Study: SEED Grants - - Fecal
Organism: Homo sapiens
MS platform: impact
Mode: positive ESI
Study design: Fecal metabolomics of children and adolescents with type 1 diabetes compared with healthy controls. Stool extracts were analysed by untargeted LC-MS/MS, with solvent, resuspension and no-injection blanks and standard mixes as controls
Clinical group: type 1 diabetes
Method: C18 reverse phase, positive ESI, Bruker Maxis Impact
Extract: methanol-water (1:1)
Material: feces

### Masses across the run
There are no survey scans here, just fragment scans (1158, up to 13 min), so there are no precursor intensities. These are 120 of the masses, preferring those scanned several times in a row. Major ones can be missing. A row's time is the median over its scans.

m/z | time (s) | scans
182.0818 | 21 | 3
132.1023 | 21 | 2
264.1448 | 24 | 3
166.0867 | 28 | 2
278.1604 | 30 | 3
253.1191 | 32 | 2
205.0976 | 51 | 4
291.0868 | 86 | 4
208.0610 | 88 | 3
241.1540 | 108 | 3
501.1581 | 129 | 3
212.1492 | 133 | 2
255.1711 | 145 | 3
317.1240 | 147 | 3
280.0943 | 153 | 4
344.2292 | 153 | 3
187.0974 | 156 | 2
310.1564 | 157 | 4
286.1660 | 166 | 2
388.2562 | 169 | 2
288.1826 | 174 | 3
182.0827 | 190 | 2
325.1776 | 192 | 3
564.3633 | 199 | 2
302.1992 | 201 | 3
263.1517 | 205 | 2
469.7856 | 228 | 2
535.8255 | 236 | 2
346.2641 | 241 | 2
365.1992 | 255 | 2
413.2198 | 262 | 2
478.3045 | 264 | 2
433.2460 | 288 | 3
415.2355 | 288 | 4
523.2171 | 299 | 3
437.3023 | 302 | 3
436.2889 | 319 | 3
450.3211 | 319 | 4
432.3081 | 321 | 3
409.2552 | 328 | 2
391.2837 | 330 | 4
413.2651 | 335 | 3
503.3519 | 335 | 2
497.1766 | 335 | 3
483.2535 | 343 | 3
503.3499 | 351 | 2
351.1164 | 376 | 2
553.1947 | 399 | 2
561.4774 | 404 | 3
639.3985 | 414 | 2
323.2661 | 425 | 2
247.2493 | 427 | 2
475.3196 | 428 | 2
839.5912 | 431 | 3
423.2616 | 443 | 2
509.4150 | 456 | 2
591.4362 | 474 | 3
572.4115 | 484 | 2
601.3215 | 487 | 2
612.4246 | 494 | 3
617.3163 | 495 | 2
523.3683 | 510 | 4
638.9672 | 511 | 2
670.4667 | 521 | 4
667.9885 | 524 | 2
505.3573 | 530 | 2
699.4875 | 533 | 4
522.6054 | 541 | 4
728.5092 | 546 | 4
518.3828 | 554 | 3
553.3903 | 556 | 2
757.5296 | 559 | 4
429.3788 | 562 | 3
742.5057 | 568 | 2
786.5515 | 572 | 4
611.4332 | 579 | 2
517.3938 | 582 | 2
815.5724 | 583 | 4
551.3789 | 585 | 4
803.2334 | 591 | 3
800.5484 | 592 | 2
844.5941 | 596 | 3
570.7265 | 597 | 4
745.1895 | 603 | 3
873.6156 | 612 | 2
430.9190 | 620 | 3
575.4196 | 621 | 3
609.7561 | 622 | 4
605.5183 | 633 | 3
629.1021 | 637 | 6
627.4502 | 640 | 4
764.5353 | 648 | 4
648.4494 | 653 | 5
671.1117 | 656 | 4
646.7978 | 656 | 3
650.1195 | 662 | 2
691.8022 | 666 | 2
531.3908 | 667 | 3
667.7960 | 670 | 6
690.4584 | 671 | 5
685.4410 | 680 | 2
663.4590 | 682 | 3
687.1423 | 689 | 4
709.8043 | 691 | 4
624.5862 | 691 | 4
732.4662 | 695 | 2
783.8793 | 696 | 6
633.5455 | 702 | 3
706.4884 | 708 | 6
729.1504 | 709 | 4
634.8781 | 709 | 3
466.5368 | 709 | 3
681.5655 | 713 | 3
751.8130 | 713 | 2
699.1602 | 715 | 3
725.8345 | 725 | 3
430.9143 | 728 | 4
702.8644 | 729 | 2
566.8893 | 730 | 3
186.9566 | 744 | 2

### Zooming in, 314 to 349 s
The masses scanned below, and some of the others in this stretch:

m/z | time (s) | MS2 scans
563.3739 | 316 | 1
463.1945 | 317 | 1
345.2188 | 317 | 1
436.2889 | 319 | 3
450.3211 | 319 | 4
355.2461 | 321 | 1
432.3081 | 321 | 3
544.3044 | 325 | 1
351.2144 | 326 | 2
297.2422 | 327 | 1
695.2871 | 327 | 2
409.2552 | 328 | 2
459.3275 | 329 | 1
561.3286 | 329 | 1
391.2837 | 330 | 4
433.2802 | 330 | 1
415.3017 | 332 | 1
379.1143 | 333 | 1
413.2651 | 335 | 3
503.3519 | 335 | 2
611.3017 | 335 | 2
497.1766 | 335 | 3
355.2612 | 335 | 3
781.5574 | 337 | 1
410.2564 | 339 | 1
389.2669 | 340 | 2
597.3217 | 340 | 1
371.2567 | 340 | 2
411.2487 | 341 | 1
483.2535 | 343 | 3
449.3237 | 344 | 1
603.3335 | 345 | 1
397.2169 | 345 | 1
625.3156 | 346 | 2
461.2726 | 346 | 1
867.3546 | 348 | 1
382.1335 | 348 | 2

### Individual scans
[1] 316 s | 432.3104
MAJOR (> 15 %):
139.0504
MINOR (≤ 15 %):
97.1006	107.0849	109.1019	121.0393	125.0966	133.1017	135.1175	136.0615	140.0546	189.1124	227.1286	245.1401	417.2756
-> Ion formula probably C26H42NO4+. A better scan would help confirm this. Some main peaks are unassigned, so the spectrum may be mixed.

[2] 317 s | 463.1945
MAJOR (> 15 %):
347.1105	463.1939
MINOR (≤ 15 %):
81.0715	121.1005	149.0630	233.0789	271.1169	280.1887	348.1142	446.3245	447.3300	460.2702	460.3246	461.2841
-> C22H32NaO9+; most likely C22H32O9 as [M+Na]+. No structure assigned. A better scan would help confirm this. Confidence 0.80.
Annotated peaks: 463.1939 = precursor; 347.1105 = C16H20NaO7+; 81.0715 = C6H9+

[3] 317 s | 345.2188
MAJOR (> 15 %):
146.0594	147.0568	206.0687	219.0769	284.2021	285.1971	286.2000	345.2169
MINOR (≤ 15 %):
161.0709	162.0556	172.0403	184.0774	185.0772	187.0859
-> C20H29N2O3+; most likely C20H28N2O3 as [M+H]+. No structure assigned. Confidence 0.84.
Annotated peaks: 345.2169 = precursor; 285.1971 = C18H25N2O+; 284.2021 = C19H26NO+; 219.0769 = C11H11N2O3+; 187.0859 = C11H11N2O+; 184.0774 = C12H10NO+; 172.0403 = C10H6NO2+; 162.0556 = C9H8NO2+; 161.0709 = C9H9N2O+; 147.0568 = C8H7N2O+; 146.0594 = C9H8NO+

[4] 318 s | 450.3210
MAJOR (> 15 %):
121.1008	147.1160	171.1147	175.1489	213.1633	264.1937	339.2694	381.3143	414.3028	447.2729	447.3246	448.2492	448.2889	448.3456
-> Ion formula probably C26H44NO5+. Confidence 0.88.
Ranked candidates for C26H43NO5 [M+H]+: glycodeoxycholic acid, CC(CCC(=O)NCC(=O)O)C1CCC2C3CCC4CC(O)CCC4(C)C3CC(O)C12C 14%; other 86%
Annotated peaks: 414.3028 = C26H40NO3+; 339.2694 = C24H35O+; 213.1633 = C16H21+; 175.1489 = C13H19+; 147.1160 = C11H15+; 121.1008 = C9H13+

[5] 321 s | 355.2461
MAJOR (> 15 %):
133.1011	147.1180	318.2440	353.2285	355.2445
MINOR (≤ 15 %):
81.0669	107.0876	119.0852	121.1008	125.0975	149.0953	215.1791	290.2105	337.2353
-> Ion formula probably C20H35O5+. A better scan would help confirm this. Confidence 0.73.
Annotated peaks: 355.2445 = precursor; 337.2353 = C20H33O4+; 149.0953 = C10H13O+; 147.1180 = C11H15+; 133.1011 = C10H13+; 125.0975 = C8H13O+; 121.1008 = C9H13+; 119.0852 = C9H11+; 107.0876 = C8H11+

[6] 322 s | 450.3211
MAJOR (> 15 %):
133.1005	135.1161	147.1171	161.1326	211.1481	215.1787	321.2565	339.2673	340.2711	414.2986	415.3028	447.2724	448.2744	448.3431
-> Tentatively glycodeoxycholic acid, CC(CCC(=O)NCC(=O)O)C1CCC2C3CCC4CC(O)CCC4(C)C3CC(O)C12C (C26H43NO5, [M+H]+). Confidence 0.64. Likely class: Steroids and steroid derivatives.
Ranked candidates for C26H43NO5 [M+H]+: glycodeoxycholic acid, CC(CCC(=O)NCC(=O)O)C1CCC2C3CCC4CC(O)CCC4(C)C3CC(O)C12C 64%; other 36%
Annotated peaks: 414.2986 = C26H40NO3+; 339.2673 = C24H35O+; 321.2565 = C24H33+; 215.1787 = C16H23+; 211.1481 = C16H19+; 161.1326 = C12H17+; 147.1171 = C11H15+; 135.1161 = C10H15+; 133.1005 = C10H13+

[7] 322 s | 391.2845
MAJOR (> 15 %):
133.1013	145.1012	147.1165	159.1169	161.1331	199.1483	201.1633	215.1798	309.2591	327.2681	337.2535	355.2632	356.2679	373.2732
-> C24H39O4+; most likely C24H38O4 as [M+H]+. No structure assigned. Confidence 0.84. Likely class: Steroids and steroid derivatives.
Annotated peaks: 373.2732 = C24H37O3+; 355.2632 = C24H35O2+; 337.2535 = C24H33O+; 327.2681 = C23H35O+; 309.2591 = C23H33+; 215.1798 = C16H23+; 201.1633 = C15H21+; 199.1483 = C15H19+; 161.1331 = C12H17+; 159.1169 = C12H15+; 147.1165 = C11H15+; 145.1012 = C11H13+; 133.1013 = C10H13+

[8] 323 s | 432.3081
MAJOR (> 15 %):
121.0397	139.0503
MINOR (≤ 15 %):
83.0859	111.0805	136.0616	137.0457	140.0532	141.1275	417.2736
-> Ion formula probably C26H42NO4+. A better scan would help confirm this. Some main peaks are unassigned, so the spectrum may be mixed.

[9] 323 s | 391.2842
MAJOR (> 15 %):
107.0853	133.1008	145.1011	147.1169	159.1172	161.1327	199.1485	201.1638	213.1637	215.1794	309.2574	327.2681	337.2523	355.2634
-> C24H39O4+; most likely C24H38O4 as [M+H]+. No structure assigned. Confidence 0.84. Likely class: Steroids and steroid derivatives.
Annotated peaks: 355.2634 = C24H35O2+; 337.2523 = C24H33O+; 327.2681 = C23H35O+; 309.2574 = C23H33+; 215.1794 = C16H23+; 213.1637 = C16H21+; 201.1638 = C15H21+; 199.1485 = C15H19+; 161.1327 = C12H17+; 159.1172 = C12H15+; 147.1169 = C11H15+; 145.1011 = C11H13+; 133.1008 = C10H13+; 107.0853 = C8H11+

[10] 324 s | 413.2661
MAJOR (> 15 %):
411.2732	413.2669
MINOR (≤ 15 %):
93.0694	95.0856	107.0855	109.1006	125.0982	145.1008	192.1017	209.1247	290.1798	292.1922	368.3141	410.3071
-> Elutes with scan 7, and together they fit one molecule, C24H38O4, as [M+H]+ there and [M+Na]+ here. That would make the ion C24H38NaO4+.

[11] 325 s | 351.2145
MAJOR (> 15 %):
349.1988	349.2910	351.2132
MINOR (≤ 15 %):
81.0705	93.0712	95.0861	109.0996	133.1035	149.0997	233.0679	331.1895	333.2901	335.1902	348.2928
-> Ion formula probably C20H31O5+. A better scan would help confirm this.

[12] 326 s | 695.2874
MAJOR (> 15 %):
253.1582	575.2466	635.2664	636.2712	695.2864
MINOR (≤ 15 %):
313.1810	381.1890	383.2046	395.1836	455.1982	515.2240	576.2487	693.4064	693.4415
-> Ion formula probably C32H48NaO15+. Confidence 0.58.
Annotated peaks: 695.2864 = precursor; 635.2664 = C30H44NaO13+; 515.2240 = C26H36NaO9+; 395.1836 = C22H28NaO5+

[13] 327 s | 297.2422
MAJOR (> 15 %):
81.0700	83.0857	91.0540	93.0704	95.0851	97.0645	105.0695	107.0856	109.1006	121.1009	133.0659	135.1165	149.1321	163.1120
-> Ion formula probably C18H33O3+. Confidence 0.75.
Annotated peaks: 163.1120 = C11H15O+; 149.1321 = C11H17+; 135.1165 = C10H15+; 133.0659 = C9H9O+; 121.1009 = C9H13+; 109.1006 = C8H13+; 107.0856 = C8H11+; 105.0695 = C8H9+; 97.0645 = C6H9O+; 95.0851 = C7H11+; 93.0704 = C7H9+; 91.0540 = C7H7+; 83.0857 = C6H11+; 81.0700 = C6H9+

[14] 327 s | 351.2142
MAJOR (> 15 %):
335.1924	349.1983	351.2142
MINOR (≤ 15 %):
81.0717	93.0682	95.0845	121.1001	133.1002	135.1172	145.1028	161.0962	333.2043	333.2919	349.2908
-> Ion formula probably C20H31O5+. A better scan would help confirm this.

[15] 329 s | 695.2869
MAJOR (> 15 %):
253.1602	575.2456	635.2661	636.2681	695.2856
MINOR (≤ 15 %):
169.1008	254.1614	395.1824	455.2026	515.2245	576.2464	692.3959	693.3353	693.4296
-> Ion formula probably C32H48NaO15+. Confidence 0.58.
Annotated peaks: 695.2856 = precursor; 635.2661 = C30H44NaO13+; 515.2245 = C26H36NaO9+; 455.2026 = C24H32NaO7+; 395.1824 = C22H28NaO5+; 253.1602 = C18H21O+

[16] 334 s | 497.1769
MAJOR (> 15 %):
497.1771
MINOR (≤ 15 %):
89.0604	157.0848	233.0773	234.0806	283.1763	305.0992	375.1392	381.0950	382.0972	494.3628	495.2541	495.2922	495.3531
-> C25H30NaO9+; most likely C25H30O9 as [M+Na]+. No structure assigned. Confidence 0.83. Likely class: Benzene and substituted derivatives. A better scan would help confirm this.
Annotated peaks: 497.1771 = precursor; 381.0950 = C19H18NaO7+; 375.1392 = C18H24NaO7+; 233.0773 = C11H14NaO4+; 89.0604 = C4H9O2+

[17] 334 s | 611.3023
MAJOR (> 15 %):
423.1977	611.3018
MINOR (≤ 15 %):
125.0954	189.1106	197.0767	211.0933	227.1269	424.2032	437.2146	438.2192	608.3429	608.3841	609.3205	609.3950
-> Ion formula probably C29H48NaO12+.
Annotated peaks: 611.3018 = precursor; 211.0933 = C9H16NaO4+; 197.0767 = C8H14NaO4+; 189.1106 = C9H17O4+

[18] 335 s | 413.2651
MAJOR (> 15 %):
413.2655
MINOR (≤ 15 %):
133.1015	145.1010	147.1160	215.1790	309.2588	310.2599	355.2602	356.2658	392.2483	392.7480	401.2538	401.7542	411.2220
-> This mass peaks at the same time as that of scan 7, and the two masses fit one molecule, C24H38O4, as [M+H]+ there and [M+Na]+ here. The ion is then C24H38NaO4+.

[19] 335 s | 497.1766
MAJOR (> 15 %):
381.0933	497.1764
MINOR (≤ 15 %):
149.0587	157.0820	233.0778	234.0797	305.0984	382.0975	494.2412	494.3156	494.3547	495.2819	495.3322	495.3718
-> C25H30NaO9+; most likely C25H30O9 as [M+Na]+. No structure assigned. Confidence 0.86. Likely class: Benzene and substituted derivatives. A better scan would help confirm this.
Annotated peaks: 497.1764 = precursor; 381.0933 = C19H18NaO7+; 305.0984 = C14H18NaO6+; 233.0778 = C11H14NaO4+; 157.0820 = C6H14NaO3+

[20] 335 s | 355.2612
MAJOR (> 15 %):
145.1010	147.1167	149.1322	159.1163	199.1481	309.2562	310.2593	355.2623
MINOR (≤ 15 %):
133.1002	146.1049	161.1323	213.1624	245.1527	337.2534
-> Likely 12-Ketolithocholic acid, CC(CCC(=O)O)C1CCC2C3CCC4CC(O)CCC4(C)C3CC(=O)C12C (C24H38O4, [M+H-2H2O]+). Confidence 0.70. Likely class: Steroids and steroid derivatives.
Ranked candidates for C24H38O4 [M+H-2H2O]+: 12-Ketolithocholic acid, CC(CCC(=O)O)C1CCC2C3CCC4CC(O)CCC4(C)C3CC(=O)C12C 70%; other 30%
Annotated peaks: 355.2623 = precursor; 337.2534 = C24H33O+; 309.2562 = C23H33+; 245.1527 = C16H21O2+; 213.1624 = C16H21+; 199.1481 = C15H19+; 161.1323 = C12H17+; 159.1163 = C12H15+; 149.1322 = C11H17+; 147.1167 = C11H15+; 145.1010 = C11H13+; 133.1002 = C10H13+

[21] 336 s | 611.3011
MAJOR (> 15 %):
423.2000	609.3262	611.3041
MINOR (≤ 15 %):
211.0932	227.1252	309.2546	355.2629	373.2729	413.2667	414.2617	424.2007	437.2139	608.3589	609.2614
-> Ion formula probably C29H48NaO12+.
Annotated peaks: 611.3041 = precursor; 227.1252 = C10H20NaO4+; 211.0932 = C9H16NaO4+

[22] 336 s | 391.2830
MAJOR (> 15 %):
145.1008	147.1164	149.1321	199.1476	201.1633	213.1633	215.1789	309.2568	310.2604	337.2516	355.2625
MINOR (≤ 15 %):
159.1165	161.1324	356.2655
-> C24H39O4+; most likely C24H38O4 as [M+H]+. No structure assigned. Confidence 0.87. Likely class: Steroids and steroid derivatives. A better scan would help confirm this.
Annotated peaks: 355.2625 = C24H35O2+; 337.2516 = C24H33O+; 309.2568 = C23H33+; 215.1789 = C16H23+; 213.1633 = C16H21+; 201.1633 = C15H21+; 199.1476 = C15H19+; 161.1324 = C12H17+; 159.1165 = C12H15+; 149.1321 = C11H17+; 147.1164 = C11H15+; 145.1008 = C11H13+

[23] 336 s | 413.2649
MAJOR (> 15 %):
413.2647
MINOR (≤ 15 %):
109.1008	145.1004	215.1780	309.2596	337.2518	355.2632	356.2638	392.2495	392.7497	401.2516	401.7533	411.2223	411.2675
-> Elutes with scan 20, and the two masses fit one molecule, C24H38O4, as [M+H-2H2O]+ there and [M+Na]+ here. Tentatively 12-Ketolithocholic acid, CC(CCC(=O)O)C1CCC2C3CCC4CC(O)CCC4(C)C3CC(=O)C12C (C24H38O4, [M+Na]+). Confidence 0.53. Likely class: Steroids and steroid derivatives.
Ranked candidates for C24H38O4 [M+Na]+: 12-Ketolithocholic acid, CC(CCC(=O)O)C1CCC2C3CCC4CC(O)CCC4(C)C3CC(=O)C12C 53%; 3a,7k-chenodeoxy-cholic-acid, CC(CCC(=O)O)C1CCC2C3C(=O)CC4CC(O)CCC4(C)C3CCC12C 11%; 7beta-Hydroxy-12-oxo-5beta-cholan-24-oic Acid, CC(CCC(=O)O)C1CCC2C3C(O)CC4CCCCC4(C)C3CC(=O)C12C 4%; other 32%
Annotated peaks: 413.2647 = precursor; 309.2596 = C23H33+

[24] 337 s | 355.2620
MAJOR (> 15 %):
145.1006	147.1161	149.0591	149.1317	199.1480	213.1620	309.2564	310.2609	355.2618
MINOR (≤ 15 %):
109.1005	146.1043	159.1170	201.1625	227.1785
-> Tentatively 12-Ketolithocholic acid, CC(CCC(=O)O)C1CCC2C3CCC4CC(O)CCC4(C)C3CC(=O)C12C (C24H38O4, [M+H-2H2O]+). Confidence 0.70. Likely class: Steroids and steroid derivatives.
Ranked candidates for C24H38O4 [M+H-2H2O]+: 12-Ketolithocholic acid, CC(CCC(=O)O)C1CCC2C3CCC4CC(O)CCC4(C)C3CC(=O)C12C 70%; other 30%
Annotated peaks: 355.2618 = precursor; 309.2564 = C23H33+; 227.1785 = C17H23+; 213.1620 = C16H21+; 201.1625 = C15H21+; 199.1480 = C15H19+; 159.1170 = C12H15+; 149.1317 = C11H17+; 149.0591 = C9H9O2+; 147.1161 = C11H15+; 145.1006 = C11H13+; 109.1005 = C8H13+

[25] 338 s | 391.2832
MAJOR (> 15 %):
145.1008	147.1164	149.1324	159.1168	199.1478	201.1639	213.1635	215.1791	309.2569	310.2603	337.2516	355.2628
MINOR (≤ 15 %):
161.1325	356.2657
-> C24H39O4+; most likely C24H38O4 as [M+H]+. No structure assigned. Confidence 0.87. Likely class: Steroids and steroid derivatives. A better scan would help confirm this.
Annotated peaks: 355.2628 = C24H35O2+; 337.2516 = C24H33O+; 309.2569 = C23H33+; 215.1791 = C16H23+; 213.1635 = C16H21+; 201.1639 = C15H21+; 199.1478 = C15H19+; 161.1325 = C12H17+; 159.1168 = C12H15+; 149.1324 = C11H17+; 147.1164 = C11H15+; 145.1008 = C11H13+

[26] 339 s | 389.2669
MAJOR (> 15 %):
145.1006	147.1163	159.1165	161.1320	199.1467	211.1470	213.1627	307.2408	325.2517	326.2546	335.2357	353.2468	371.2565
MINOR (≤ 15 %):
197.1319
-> Tentatively 3,12-Diketocholanic acid, CC(CCC(=O)O)C1CCC2C3CCC4CC(=O)CCC4(C)C3CC(=O)C12C (C24H36O4, [M+H]+). Confidence 0.62. Likely class: Steroids and steroid derivatives. A better scan would help confirm this.
Ranked candidates for C24H36O4 [M+H]+: 3,12-Diketocholanic acid, CC(CCC(=O)O)C1CCC2C3CCC4CC(=O)CCC4(C)C3CC(=O)C12C 62%; 7,12-Dioxo-5beta-cholan-24-oic acid, CC(CCC(=O)O)C1CCC2C3C(=O)CC4CCCCC4(C)C3CC(=O)C12C 3%; other 35%
Annotated peaks: 371.2565 = C24H35O3+; 353.2468 = C24H33O2+; 335.2357 = C24H31O+; 325.2517 = C23H33O+; 307.2408 = C23H31+; 213.1627 = C16H21+; 211.1470 = C16H19+; 199.1467 = C15H19+; 197.1319 = C15H17+; 161.1320 = C12H17+; 159.1165 = C12H15+; 147.1163 = C11H15+; 145.1006 = C11H13+

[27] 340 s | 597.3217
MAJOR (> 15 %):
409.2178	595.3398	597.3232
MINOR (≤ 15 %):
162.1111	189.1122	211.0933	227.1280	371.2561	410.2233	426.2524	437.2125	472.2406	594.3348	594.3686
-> The ion is C29H50NaO11+. A better scan would help confirm this.

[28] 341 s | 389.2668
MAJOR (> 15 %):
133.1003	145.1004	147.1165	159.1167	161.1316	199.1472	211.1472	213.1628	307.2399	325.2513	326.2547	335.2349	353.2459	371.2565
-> Tentatively 3,12-Diketocholanic acid, CC(CCC(=O)O)C1CCC2C3CCC4CC(=O)CCC4(C)C3CC(=O)C12C (C24H36O4, [M+H]+). Confidence 0.69. Likely class: Steroids and steroid derivatives.
Ranked candidates for C24H36O4 [M+H]+: 3,12-Diketocholanic acid, CC(CCC(=O)O)C1CCC2C3CCC4CC(=O)CCC4(C)C3CC(=O)C12C 69%; 7,12-Dioxo-5beta-cholan-24-oic acid, CC(CCC(=O)O)C1CCC2C3C(=O)CC4CCCCC4(C)C3CC(=O)C12C 3%; other 28%
Annotated peaks: 371.2565 = C24H35O3+; 353.2459 = C24H33O2+; 335.2349 = C24H31O+; 325.2513 = C23H33O+; 307.2399 = C23H31+; 213.1628 = C16H21+; 211.1472 = C16H19+; 199.1472 = C15H19+; 161.1316 = C12H17+; 159.1167 = C12H15+; 147.1165 = C11H15+; 145.1004 = C11H13+; 133.1003 = C10H13+

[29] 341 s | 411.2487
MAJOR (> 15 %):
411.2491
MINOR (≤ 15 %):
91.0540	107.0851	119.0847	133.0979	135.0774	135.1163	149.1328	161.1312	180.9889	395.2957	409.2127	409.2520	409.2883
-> Elutes with scan 26, and together they fit one molecule, C24H36O4, as [M+H]+ there and [M+Na]+ here. The ion is then C24H36NaO4+.
Ranked candidates for C24H36O4 [M+Na]+: 3,12-Diketocholanic acid, CC(CCC(=O)O)C1CCC2C3CCC4CC(=O)CCC4(C)C3CC(=O)C12C 33%; 3,7-Diketocholanic acid, CC(CCC(=O)O)C1CCC2C3C(=O)CC4CC(=O)CCC4(C)C3CCC12C 4%; other 63%
Annotated peaks: 411.2491 = precursor; 149.1328 = C11H17+; 135.0774 = C7H12NaO+; 91.0540 = C7H7+

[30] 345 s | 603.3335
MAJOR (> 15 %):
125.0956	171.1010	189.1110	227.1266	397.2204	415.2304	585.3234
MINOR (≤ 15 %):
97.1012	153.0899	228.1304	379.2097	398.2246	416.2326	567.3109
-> Ion formula probably C30H51O12+.
Annotated peaks: 585.3234 = C30H49O11+; 567.3109 = C30H47O10+; 415.2304 = C21H35O8+; 397.2204 = C21H33O7+; 379.2097 = C21H31O6+; 227.1266 = C12H19O4+; 189.1110 = C9H17O4+; 171.1010 = C9H15O3+; 153.0899 = C9H13O2+; 125.0956 = C8H13O+; 97.1012 = C7H13+

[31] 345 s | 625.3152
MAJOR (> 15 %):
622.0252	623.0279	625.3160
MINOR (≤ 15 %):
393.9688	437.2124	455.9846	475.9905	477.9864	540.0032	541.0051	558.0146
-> Ion formula probably C30H50NaO12+. This ion alone may not settle the call. Some main peaks are unassigned, so the spectrum may be mixed.

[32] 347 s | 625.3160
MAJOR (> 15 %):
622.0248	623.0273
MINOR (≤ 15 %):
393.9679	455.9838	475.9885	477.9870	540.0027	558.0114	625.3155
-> The ion is C30H50NaO12+. This ion alone may not settle the call. Some main peaks are unassigned, so the spectrum may be mixed.

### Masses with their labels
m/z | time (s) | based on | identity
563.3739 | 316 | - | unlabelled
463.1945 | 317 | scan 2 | probably C22H32O9 [M+Na]+
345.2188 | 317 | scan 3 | probably C20H28N2O3 [M+H]+
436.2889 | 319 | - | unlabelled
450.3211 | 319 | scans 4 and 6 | tentatively glycodeoxycholic acid, C26H43NO5 [M+H]+
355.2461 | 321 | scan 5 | tentatively C20H35O5+
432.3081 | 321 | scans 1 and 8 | tentatively C26H42NO4+ (the spectrum may be mixed)
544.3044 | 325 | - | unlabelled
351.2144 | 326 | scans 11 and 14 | tentatively C20H31O5+
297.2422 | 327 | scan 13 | tentatively C18H33O3+
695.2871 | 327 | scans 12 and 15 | tentatively C32H48NaO15+
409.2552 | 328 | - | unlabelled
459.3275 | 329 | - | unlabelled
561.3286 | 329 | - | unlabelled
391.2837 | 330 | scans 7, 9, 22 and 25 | probably C24H38O4 [M+H]+
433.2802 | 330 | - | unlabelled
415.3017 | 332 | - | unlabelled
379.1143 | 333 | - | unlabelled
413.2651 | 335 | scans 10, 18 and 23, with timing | probably [M+Na]+ of the molecule that gives 355.2612 (likely 12-Ketolithocholic acid)
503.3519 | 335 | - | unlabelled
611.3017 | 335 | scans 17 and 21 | tentatively C29H48NaO12+
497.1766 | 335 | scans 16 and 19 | probably C25H30O9 [M+Na]+
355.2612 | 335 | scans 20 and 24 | likely 12-Ketolithocholic acid, C24H38O4 [M+H-2H2O]+
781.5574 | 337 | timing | probably [2M+H]+ of the molecule that gives 355.2612 (likely 12-Ketolithocholic acid)
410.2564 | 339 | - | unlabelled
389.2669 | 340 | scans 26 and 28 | tentatively 3,12-Diketocholanic acid, C24H36O4 [M+H]+
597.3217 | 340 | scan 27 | probably C29H50NaO11+
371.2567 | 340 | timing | probably [M+H-H2O]+ of the molecule that gives 389.2669 (tentatively 3,12-Diketocholanic acid)
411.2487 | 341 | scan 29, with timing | probably [M+Na]+ of the molecule that gives 389.2669 (tentatively 3,12-Diketocholanic acid)
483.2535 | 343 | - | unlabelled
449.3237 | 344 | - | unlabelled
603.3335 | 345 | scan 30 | tentatively C30H51O12+
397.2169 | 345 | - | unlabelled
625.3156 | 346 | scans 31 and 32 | tentatively C30H50NaO12+ (the spectrum may be mixed)
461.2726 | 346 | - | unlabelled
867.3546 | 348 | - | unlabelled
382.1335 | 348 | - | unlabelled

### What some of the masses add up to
- At 335 s, 3 masses probably come from one molecule, likely 12-Ketolithocholic acid (C24H38O4): 355.2612 [M+H-2H2O]+, 413.2651 [M+Na]+ and 781.5574 [2M+H]+.
- At 340 s, 3 masses probably come from one molecule, tentatively 3,12-Diketocholanic acid (C24H36O4): 389.2669 [M+H]+, 411.2487 [M+Na]+ and 371.2567 [M+H-H2O]+.